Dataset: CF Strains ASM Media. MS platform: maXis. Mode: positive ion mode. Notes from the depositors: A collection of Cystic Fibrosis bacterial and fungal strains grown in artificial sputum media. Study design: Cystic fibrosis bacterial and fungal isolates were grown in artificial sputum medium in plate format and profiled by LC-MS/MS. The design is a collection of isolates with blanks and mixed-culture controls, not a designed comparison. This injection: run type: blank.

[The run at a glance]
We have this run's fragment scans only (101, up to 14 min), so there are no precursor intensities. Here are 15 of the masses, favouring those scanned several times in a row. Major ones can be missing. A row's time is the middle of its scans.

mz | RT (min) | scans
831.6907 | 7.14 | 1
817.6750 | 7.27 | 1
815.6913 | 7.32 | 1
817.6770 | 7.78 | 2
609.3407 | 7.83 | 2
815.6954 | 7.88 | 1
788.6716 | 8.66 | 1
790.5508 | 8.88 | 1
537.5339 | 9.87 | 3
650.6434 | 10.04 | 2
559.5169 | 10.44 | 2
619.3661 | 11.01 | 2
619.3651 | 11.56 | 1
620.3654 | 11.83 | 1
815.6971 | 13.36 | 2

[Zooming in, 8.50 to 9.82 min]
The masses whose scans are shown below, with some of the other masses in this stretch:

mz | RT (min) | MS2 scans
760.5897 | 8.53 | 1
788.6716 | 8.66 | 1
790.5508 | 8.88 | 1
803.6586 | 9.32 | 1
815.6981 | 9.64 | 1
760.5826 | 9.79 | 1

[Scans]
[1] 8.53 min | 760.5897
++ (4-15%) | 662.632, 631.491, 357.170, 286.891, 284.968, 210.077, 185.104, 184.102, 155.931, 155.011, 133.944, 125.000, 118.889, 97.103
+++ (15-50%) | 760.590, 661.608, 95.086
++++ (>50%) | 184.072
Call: Level 3: PC 34:1 | C42H82NO8P | [M+H]+.
Annotated peaks:
- 760.590 C42H83NO8P+ (precursor)
- 210.077 C10H12NO4+
- 184.072 C5H15NO4P+
- 155.011 C3H8O5P+
- 125.000 C2H6O4P+
- 97.103 C7H13+
- 95.086 C7H11+

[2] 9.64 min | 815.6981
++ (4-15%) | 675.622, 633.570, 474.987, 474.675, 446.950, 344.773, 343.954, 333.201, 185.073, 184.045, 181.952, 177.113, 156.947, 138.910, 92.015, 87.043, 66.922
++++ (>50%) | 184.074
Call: sphingomyelin; SM 42:1;O2; C47H95N2O6P; [M+H]+. Sum composition; the individual chains are not resolved.
Annotated peaks:
- 633.570 C36H78N2O4P+
- 184.074 C5H15NO4P+

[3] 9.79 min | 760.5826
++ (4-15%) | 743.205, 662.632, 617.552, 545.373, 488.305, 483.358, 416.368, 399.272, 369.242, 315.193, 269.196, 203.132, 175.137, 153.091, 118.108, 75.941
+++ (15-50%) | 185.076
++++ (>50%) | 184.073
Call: Level 3: PC 34:1 | C42H82NO8P | [M+H]+. Sum composition; the individual chains are not resolved.
Annotated peaks:
- 617.552 C40H73O4+
- 483.358 C28H52O4P+
- 184.073 C5H15NO4P+
- 153.091 C9H13O2+

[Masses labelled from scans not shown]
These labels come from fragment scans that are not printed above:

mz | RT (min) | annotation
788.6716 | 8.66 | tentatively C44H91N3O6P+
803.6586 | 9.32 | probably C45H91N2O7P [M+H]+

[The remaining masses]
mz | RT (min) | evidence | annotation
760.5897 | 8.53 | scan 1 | PC 34:1, C42H82NO8P [M+H]+
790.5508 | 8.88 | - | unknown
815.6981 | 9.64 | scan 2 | SM 42:1;O2, C47H95N2O6P [M+H]+
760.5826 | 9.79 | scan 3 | PC 34:1, C42H82NO8P [M+H]+